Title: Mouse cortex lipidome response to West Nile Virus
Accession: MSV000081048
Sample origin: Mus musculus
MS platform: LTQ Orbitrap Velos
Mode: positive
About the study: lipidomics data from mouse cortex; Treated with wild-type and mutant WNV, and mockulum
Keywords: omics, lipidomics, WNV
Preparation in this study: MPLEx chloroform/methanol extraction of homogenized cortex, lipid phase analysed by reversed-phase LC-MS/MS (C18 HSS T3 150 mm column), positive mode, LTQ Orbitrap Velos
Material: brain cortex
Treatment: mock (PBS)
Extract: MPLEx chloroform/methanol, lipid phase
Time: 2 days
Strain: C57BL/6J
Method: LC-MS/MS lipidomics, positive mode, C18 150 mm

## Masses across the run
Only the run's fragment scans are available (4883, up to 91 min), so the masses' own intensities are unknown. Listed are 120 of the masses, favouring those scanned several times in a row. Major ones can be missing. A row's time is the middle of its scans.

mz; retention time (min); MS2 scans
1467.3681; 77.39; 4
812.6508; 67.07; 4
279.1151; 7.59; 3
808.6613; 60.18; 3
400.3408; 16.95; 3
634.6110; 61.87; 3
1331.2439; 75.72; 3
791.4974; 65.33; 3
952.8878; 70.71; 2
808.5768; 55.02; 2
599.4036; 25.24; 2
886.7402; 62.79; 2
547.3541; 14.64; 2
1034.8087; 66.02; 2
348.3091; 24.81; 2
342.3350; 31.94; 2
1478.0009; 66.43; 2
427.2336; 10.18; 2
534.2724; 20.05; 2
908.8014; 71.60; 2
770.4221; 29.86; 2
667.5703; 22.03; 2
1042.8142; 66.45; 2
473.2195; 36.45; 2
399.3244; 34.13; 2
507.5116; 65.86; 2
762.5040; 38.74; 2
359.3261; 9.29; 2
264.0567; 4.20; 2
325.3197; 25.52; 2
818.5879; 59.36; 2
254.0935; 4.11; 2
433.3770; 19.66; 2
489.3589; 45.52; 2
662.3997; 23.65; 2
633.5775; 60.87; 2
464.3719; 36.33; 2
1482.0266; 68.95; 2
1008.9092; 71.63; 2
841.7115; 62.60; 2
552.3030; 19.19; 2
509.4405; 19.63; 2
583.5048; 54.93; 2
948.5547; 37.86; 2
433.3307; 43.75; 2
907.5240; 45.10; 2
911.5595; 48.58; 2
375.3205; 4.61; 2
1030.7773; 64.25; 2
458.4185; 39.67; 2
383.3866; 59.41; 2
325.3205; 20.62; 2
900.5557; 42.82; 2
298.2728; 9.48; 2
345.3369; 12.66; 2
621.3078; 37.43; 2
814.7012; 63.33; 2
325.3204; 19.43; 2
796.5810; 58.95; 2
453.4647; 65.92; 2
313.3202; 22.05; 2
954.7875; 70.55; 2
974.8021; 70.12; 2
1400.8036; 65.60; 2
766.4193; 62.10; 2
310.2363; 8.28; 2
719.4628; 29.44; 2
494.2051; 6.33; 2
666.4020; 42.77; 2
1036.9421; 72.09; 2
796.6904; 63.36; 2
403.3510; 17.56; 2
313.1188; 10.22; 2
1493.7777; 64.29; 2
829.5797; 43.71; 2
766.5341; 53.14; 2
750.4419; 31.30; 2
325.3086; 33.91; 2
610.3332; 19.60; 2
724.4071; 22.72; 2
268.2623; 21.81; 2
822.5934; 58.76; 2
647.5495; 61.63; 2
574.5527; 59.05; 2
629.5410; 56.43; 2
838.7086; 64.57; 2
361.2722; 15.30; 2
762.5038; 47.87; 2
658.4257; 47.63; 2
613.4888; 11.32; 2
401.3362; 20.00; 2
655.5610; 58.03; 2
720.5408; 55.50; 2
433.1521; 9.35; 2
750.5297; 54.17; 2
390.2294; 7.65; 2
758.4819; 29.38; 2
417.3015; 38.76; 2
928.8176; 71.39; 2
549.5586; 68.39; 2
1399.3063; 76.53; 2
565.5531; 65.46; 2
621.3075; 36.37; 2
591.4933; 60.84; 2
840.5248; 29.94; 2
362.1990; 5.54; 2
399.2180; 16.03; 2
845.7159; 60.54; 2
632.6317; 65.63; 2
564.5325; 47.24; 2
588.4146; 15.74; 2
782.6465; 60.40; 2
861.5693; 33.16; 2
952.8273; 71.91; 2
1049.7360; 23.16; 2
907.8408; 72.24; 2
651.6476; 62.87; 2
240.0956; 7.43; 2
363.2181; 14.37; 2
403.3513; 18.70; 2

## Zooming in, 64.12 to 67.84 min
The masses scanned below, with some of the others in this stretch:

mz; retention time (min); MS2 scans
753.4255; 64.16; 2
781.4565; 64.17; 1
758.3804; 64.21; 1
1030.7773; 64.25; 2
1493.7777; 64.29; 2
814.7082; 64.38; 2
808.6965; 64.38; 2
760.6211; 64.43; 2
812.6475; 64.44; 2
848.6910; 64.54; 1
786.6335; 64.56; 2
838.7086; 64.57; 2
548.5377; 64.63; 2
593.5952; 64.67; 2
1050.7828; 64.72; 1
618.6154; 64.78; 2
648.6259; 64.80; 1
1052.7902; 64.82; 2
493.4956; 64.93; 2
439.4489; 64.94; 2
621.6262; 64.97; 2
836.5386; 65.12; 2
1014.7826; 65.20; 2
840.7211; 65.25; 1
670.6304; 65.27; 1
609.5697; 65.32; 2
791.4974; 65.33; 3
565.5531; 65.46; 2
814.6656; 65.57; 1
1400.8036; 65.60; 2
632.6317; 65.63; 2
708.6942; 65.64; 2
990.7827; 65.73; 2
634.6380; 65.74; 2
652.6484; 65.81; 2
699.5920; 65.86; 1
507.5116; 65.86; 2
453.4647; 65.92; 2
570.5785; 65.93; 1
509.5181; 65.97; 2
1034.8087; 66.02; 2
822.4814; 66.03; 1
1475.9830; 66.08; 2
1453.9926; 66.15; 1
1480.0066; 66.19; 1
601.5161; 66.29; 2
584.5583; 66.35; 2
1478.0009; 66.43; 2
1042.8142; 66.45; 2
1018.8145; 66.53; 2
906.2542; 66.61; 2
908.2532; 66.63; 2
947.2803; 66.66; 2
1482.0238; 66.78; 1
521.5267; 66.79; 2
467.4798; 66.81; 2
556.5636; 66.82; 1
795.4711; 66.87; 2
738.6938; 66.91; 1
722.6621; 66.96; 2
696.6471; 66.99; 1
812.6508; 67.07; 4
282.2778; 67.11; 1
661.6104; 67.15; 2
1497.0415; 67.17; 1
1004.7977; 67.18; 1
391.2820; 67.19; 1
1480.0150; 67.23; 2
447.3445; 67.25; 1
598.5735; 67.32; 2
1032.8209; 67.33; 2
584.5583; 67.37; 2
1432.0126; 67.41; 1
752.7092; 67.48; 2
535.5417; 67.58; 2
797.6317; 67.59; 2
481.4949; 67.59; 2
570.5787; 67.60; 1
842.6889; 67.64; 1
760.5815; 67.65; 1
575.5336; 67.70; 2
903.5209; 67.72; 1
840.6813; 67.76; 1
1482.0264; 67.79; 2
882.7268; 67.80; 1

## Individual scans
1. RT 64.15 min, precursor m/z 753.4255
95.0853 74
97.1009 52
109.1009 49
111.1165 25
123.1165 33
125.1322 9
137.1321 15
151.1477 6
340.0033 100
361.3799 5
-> Small ions: 151.1477 C11H19+, 137.1321 C10H17+, 125.1322 C9H17+, 123.1165 C9H15+, 111.1165 C8H15+, 109.1009 C8H13+, 97.1009 C7H13+, 95.0853 C7H11+.

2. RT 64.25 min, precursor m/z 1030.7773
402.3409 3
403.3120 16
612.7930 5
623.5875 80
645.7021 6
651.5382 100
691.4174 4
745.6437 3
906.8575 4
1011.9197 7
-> Tentative composition C61H109NO9P+.

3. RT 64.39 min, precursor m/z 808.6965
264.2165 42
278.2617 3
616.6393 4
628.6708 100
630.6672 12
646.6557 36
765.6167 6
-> The ion is C49H94NO7+. This scan alone may not settle the call.

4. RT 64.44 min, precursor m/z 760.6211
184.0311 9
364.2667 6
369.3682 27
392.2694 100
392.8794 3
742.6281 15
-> Ion C43H87NO7P+, likely [M+H]+ of C43H86NO7P; structure open. This scan alone may not settle the call.

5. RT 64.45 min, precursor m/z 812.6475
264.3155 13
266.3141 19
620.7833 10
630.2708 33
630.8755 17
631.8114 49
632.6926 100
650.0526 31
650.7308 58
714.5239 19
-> The ion is C47H91NO7P+. This scan alone may not settle the call. Some main peaks are unassigned, so the spectrum may be mixed.

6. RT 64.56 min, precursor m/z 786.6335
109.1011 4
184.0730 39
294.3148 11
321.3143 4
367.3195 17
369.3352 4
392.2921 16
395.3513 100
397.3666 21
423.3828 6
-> A weak lead: PE O-40:2, C45H88NO7P, [M+H]+.
Peaks: 109.1011: C8H13+; 184.0730: C5H15NO4P+; 294.3148: C20H40N+; 321.3143: C22H41O+; 367.3195: C23H43O3+; 395.3513: C25H47O3+; 397.3666: C25H49O3+; 423.3828: C27H51O3+

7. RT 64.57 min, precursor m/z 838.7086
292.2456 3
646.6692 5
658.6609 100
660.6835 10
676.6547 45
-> The ion is C50H96NO8+. Likely class: Sphingolipids. This scan alone may not settle the call.

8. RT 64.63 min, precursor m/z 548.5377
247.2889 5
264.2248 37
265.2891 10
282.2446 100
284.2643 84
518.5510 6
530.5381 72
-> The ion is C36H70NO2+. This scan alone may not settle the call. Some main peaks are unassigned, so the spectrum may be mixed.

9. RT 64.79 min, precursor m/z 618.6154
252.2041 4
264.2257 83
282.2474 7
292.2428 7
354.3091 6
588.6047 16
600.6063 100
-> A weak lead: Cer 41:1;O2, C41H81NO3, [M+H-H2O]+. This scan alone may not settle the call.
Peaks: 588.6047: C40H78NO+ (loss of CH2O); 600.6063: C41H78NO+ (loss of H2O)

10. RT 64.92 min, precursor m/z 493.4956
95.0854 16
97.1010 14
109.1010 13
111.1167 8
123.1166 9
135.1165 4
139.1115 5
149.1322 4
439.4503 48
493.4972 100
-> Tentative formulas, best first: C33H65O2+ 0.88. Assuming C33H65O2+: fragments: 439.4503 C29H59O2+, 149.1322 C11H17+, 139.1115 C9H15O+, 135.1165 C10H15+, 123.1166 C9H15+, 111.1167 C8H15+, 109.1010 C8H13+, 97.1010 C7H13+, 95.0854 C7H11+.

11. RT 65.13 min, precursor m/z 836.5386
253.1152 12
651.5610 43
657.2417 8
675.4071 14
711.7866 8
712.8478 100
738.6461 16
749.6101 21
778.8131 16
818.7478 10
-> The ion is C46H79NO10P+. This scan alone may not settle the call.

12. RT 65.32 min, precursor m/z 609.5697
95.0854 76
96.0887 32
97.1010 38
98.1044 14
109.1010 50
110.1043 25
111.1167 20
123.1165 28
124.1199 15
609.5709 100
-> Tentative composition C39H75O4+. What was isolated is the M+2 isotope of that ion.

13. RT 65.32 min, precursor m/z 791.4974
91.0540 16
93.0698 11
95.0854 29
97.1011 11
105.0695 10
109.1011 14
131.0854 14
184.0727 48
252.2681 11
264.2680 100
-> Small ions: 131.0854 C10H11+, 109.1011 C8H13+, 105.0695 C8H9+, 97.1011 C7H13+, 95.0854 C7H11+, 93.0698 C7H9+, 91.0540 C7H7+.

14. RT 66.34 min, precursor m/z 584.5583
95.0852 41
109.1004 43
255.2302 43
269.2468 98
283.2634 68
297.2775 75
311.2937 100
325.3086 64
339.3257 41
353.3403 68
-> Ion C36H74NO4+, likely [M+NH4]+ of C36H70O4; structure open.
Peaks: 95.0852: C7H11+; 109.1004: C8H13+; 255.2302: C16H31O2+; 269.2468: C17H33O2+; 283.2634: C18H35O2+; 297.2775: C19H37O2+; 311.2937: C20H39O2+; 325.3086: C21H41O2+; 339.3257: C22H43O2+; 353.3403: C23H45O2+

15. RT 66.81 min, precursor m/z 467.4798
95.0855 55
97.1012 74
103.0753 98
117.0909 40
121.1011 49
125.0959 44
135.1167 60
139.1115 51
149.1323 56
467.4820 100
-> Tentative composition C31H63O2+. Likely class: Fatty Acyls.
Peaks: 95.0855: C7H11+; 97.1012: C7H13+; 103.0753: C5H11O2+; 117.0909: C6H13O2+; 121.1011: C9H13+; 125.0959: C8H13O+; 135.1167: C10H15+; 139.1115: C9H15O+; 149.1323: C11H17+; 467.4820: C31H63O2+ (precursor)

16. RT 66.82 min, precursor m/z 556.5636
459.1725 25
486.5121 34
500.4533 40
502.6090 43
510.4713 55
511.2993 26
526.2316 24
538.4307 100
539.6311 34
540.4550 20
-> Tentative composition C35H74NO3+. This scan alone may not settle the call.

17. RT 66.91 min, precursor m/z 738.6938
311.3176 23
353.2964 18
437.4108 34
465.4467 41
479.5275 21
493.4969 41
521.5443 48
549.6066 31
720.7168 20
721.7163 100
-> The ion is C46H92NO5+. This scan alone may not settle the call.

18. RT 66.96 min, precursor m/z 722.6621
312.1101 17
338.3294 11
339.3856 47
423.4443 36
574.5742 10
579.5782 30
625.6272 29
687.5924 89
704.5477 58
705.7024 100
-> The ion is C45H88NO5+. This scan alone may not settle the call.

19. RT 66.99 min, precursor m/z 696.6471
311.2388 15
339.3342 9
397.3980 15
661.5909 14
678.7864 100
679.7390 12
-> Tentative composition C43H86NO5+. Some main peaks are unassigned, so the spectrum may be mixed.

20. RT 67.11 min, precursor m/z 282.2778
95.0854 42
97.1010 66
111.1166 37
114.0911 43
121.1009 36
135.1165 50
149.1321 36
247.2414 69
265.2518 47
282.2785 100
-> A weak lead: FA 18:1 amide, C18H35NO, [M+H]+.
Peaks: 95.0854: C7H11+; 97.1010: C7H13+; 111.1166: C8H15+; 114.0911: C6H12NO+; 121.1009: C9H13+; 135.1165: C10H15+; 149.1321: C11H17+; 247.2414: C18H31+ (loss of H2O + NH3); 265.2518: C18H33O+ (loss of NH3); 282.2785: C18H36NO+ (precursor)

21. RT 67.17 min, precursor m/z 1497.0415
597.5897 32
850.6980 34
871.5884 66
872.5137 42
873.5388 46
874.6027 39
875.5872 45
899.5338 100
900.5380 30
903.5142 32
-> Tentative composition C81H153NNaO17P2+. This ion alone may not settle the call. Some main peaks are unassigned, so the spectrum may be mixed.

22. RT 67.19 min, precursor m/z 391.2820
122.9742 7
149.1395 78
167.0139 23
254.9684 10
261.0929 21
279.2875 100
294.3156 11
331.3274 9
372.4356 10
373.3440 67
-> Tentative composition C24H39O4+. This scan alone may not settle the call. Some main peaks are unassigned, so the spectrum may be mixed.

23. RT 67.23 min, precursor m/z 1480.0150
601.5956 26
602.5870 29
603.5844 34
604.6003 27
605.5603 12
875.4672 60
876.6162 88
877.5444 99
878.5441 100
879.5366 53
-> Tentative composition C81H150NaO17P2+. This scan alone may not settle the call. Some main peaks are unassigned, so the spectrum may be mixed.

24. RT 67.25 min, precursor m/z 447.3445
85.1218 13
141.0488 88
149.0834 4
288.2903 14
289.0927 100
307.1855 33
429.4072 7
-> Tentative composition C28H47O4+. This scan alone may not settle the call. Some main peaks are unassigned, so the spectrum may be mixed.

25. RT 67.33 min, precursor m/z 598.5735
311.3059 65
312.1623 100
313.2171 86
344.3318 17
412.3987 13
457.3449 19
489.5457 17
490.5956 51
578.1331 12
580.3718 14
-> Tentative composition C37H76NO4+. This scan alone may not settle the call.

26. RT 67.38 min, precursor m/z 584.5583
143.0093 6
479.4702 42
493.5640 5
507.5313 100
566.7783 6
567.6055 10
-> Tentative composition C36H74NO4+. This scan alone may not settle the call.

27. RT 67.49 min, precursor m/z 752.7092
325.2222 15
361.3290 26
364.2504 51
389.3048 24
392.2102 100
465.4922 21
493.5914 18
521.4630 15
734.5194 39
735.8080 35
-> Tentative composition C47H94NO5+.

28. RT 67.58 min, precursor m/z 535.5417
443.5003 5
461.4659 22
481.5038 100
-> Tentative composition C36H71O2+. This ion alone may not settle the call.

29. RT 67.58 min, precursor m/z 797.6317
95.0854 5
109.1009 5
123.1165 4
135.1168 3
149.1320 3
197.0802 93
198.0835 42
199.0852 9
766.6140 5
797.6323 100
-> Small ions: 109.1009 C8H13+, 95.0854 C7H11+.

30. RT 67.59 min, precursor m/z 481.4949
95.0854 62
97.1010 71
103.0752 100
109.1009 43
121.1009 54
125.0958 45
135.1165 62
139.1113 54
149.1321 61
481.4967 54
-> [M+H]+ of C32H64O2; a weak lead is Methyl hentriacontanoate, CCCCCCCCCCCCCCCCCCCCCCCCCCCCCCC(=O)OC or something close to it. Likely class: Fatty Acyls.
Peaks: 95.0854: C7H11+; 97.1010: C7H13+; 103.0752: C5H11O2+; 109.1009: C8H13+; 121.1009: C9H13+; 125.0958: C8H13O+; 135.1165: C10H15+; 139.1113: C9H15O+; 149.1321: C11H17+; 481.4967: C32H65O2+ (precursor)
Ranked candidates for C32H64O2 [M+H]+: Methyl hentriacontanoate, CCCCCCCCCCCCCCCCCCCCCCCCCCCCCCC(=O)OC: 21%; ethyl triacontanoate, CCCCCCCCCCCCCCCCCCCCCCCCCCCCCC(=O)OCC: 5%; hexyl hexacosanoate, CCCCCCCCCCCCCCCCCCCCCCCCCC(=O)OCCCCCC: 4%; other: 70%

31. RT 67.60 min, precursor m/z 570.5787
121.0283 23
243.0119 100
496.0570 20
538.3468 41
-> Tentative composition C36H76NO3+. This scan alone may not settle the call.

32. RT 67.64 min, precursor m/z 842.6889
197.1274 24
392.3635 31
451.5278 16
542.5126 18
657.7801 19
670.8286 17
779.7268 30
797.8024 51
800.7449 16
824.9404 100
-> Tentative composition C49H95NO7P+. What was isolated is the M+2 isotope of that ion.

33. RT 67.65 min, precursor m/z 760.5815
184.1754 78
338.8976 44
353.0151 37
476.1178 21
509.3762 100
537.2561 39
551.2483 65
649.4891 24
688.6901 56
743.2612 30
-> Tentative composition C42H83NO8P+.

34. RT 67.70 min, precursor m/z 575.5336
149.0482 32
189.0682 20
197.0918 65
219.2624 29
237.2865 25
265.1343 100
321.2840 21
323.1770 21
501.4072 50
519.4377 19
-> Tentative composition C36H72NaO3+. This ion alone may not settle the call.

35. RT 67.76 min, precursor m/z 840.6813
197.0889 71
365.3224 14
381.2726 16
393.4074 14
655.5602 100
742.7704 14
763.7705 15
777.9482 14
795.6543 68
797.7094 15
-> Tentative composition C49H95NO7P+. This scan alone may not settle the call.

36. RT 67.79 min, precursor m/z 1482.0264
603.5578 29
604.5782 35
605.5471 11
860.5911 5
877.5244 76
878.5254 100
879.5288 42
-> Tentative composition C81H150NaO17P2+. What was isolated is the M+2 isotope of that ion.

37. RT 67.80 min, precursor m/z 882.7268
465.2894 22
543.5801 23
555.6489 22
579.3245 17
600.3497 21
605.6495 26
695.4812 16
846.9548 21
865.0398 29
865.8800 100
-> The ion is C59H96NO4+. This scan alone may not settle the call.

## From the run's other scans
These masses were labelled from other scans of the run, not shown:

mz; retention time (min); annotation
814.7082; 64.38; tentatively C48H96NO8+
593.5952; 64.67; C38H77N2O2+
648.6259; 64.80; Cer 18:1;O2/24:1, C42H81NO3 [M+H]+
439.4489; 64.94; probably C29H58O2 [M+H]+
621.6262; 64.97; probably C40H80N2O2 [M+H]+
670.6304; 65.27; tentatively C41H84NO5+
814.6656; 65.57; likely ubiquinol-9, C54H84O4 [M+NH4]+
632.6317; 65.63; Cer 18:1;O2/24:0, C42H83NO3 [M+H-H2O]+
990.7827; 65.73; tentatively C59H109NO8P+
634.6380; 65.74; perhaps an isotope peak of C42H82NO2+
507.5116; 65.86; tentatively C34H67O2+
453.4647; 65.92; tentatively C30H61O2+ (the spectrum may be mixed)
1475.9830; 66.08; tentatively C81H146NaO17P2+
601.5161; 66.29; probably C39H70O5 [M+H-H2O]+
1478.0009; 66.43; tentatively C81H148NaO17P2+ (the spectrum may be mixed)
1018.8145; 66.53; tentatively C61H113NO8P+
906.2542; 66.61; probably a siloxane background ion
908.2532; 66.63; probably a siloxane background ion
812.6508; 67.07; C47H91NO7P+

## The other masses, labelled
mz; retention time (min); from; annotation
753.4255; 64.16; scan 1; no label
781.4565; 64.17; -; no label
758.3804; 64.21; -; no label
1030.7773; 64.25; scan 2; tentatively C61H109NO9P+
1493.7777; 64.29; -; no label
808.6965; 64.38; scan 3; probably C49H94NO7+
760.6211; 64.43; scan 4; probably C43H86NO7P [M+H]+
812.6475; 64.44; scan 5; probably C47H91NO7P+ (the spectrum may be mixed)
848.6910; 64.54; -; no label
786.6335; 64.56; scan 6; tentatively PE O-40:2, C45H88NO7P [M+H]+
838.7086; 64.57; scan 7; probably C50H96NO8+
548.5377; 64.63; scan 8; probably C36H70NO2+ (the spectrum may be mixed)
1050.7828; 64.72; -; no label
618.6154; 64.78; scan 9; tentatively Cer 41:1;O2, C41H81NO3 [M+H-H2O]+
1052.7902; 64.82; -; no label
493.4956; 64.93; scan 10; no label
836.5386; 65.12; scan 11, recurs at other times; probably C46H79NO10P+ (perhaps background, or a peak's tail)
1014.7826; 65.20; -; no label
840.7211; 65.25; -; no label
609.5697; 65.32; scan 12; perhaps an isotope peak of C39H75O4+
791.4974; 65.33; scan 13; no label
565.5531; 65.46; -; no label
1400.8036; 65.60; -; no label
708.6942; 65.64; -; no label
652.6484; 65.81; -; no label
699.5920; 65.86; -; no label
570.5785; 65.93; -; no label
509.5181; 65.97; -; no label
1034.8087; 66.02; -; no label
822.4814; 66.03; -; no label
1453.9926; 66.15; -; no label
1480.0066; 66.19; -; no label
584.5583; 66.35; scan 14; probably C36H70O4 [M+NH4]+
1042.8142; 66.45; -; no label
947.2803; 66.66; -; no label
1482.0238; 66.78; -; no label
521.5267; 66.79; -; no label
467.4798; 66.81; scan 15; tentatively C31H63O2+
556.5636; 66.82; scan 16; tentatively C35H74NO3+
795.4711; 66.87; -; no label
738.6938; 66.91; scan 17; probably C46H92NO5+
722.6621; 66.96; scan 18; probably C45H88NO5+
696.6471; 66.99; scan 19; tentatively C43H86NO5+ (the spectrum may be mixed)
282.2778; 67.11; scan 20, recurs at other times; tentatively FA 18:1 amide, C18H35NO [M+H]+, usually a lab contaminant (perhaps background, or a peak's tail)
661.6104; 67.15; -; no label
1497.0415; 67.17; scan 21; tentatively C81H153NNaO17P2+ (the spectrum may be mixed)
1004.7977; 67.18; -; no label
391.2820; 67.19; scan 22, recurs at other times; tentatively C24H39O4+ (the spectrum may be mixed) (perhaps background, or a peak's tail)
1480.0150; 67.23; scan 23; tentatively C81H150NaO17P2+ (the spectrum may be mixed)
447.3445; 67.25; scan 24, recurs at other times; tentatively C28H47O4+ (the spectrum may be mixed) (perhaps background, or a peak's tail)
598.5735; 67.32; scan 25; tentatively C37H76NO4+
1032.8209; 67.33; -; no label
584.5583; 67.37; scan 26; tentatively C36H74NO4+
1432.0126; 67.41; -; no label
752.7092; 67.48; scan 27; tentatively C47H94NO5+
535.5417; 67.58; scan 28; tentatively C36H71O2+
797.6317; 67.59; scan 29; no label
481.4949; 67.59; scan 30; tentatively Methyl hentriacontanoate or an isomer, C32H64O2 [M+H]+
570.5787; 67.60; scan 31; tentatively C36H76NO3+
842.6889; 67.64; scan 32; perhaps an isotope peak of C49H95NO7P+
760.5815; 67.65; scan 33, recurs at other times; tentatively C42H83NO8P+ (perhaps background, or a peak's tail)
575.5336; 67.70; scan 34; tentatively C36H72NaO3+
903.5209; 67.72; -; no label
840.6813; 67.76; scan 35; tentatively C49H95NO7P+
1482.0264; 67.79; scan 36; perhaps an isotope peak of C81H150NaO17P2+
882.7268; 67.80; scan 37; probably C59H96NO4+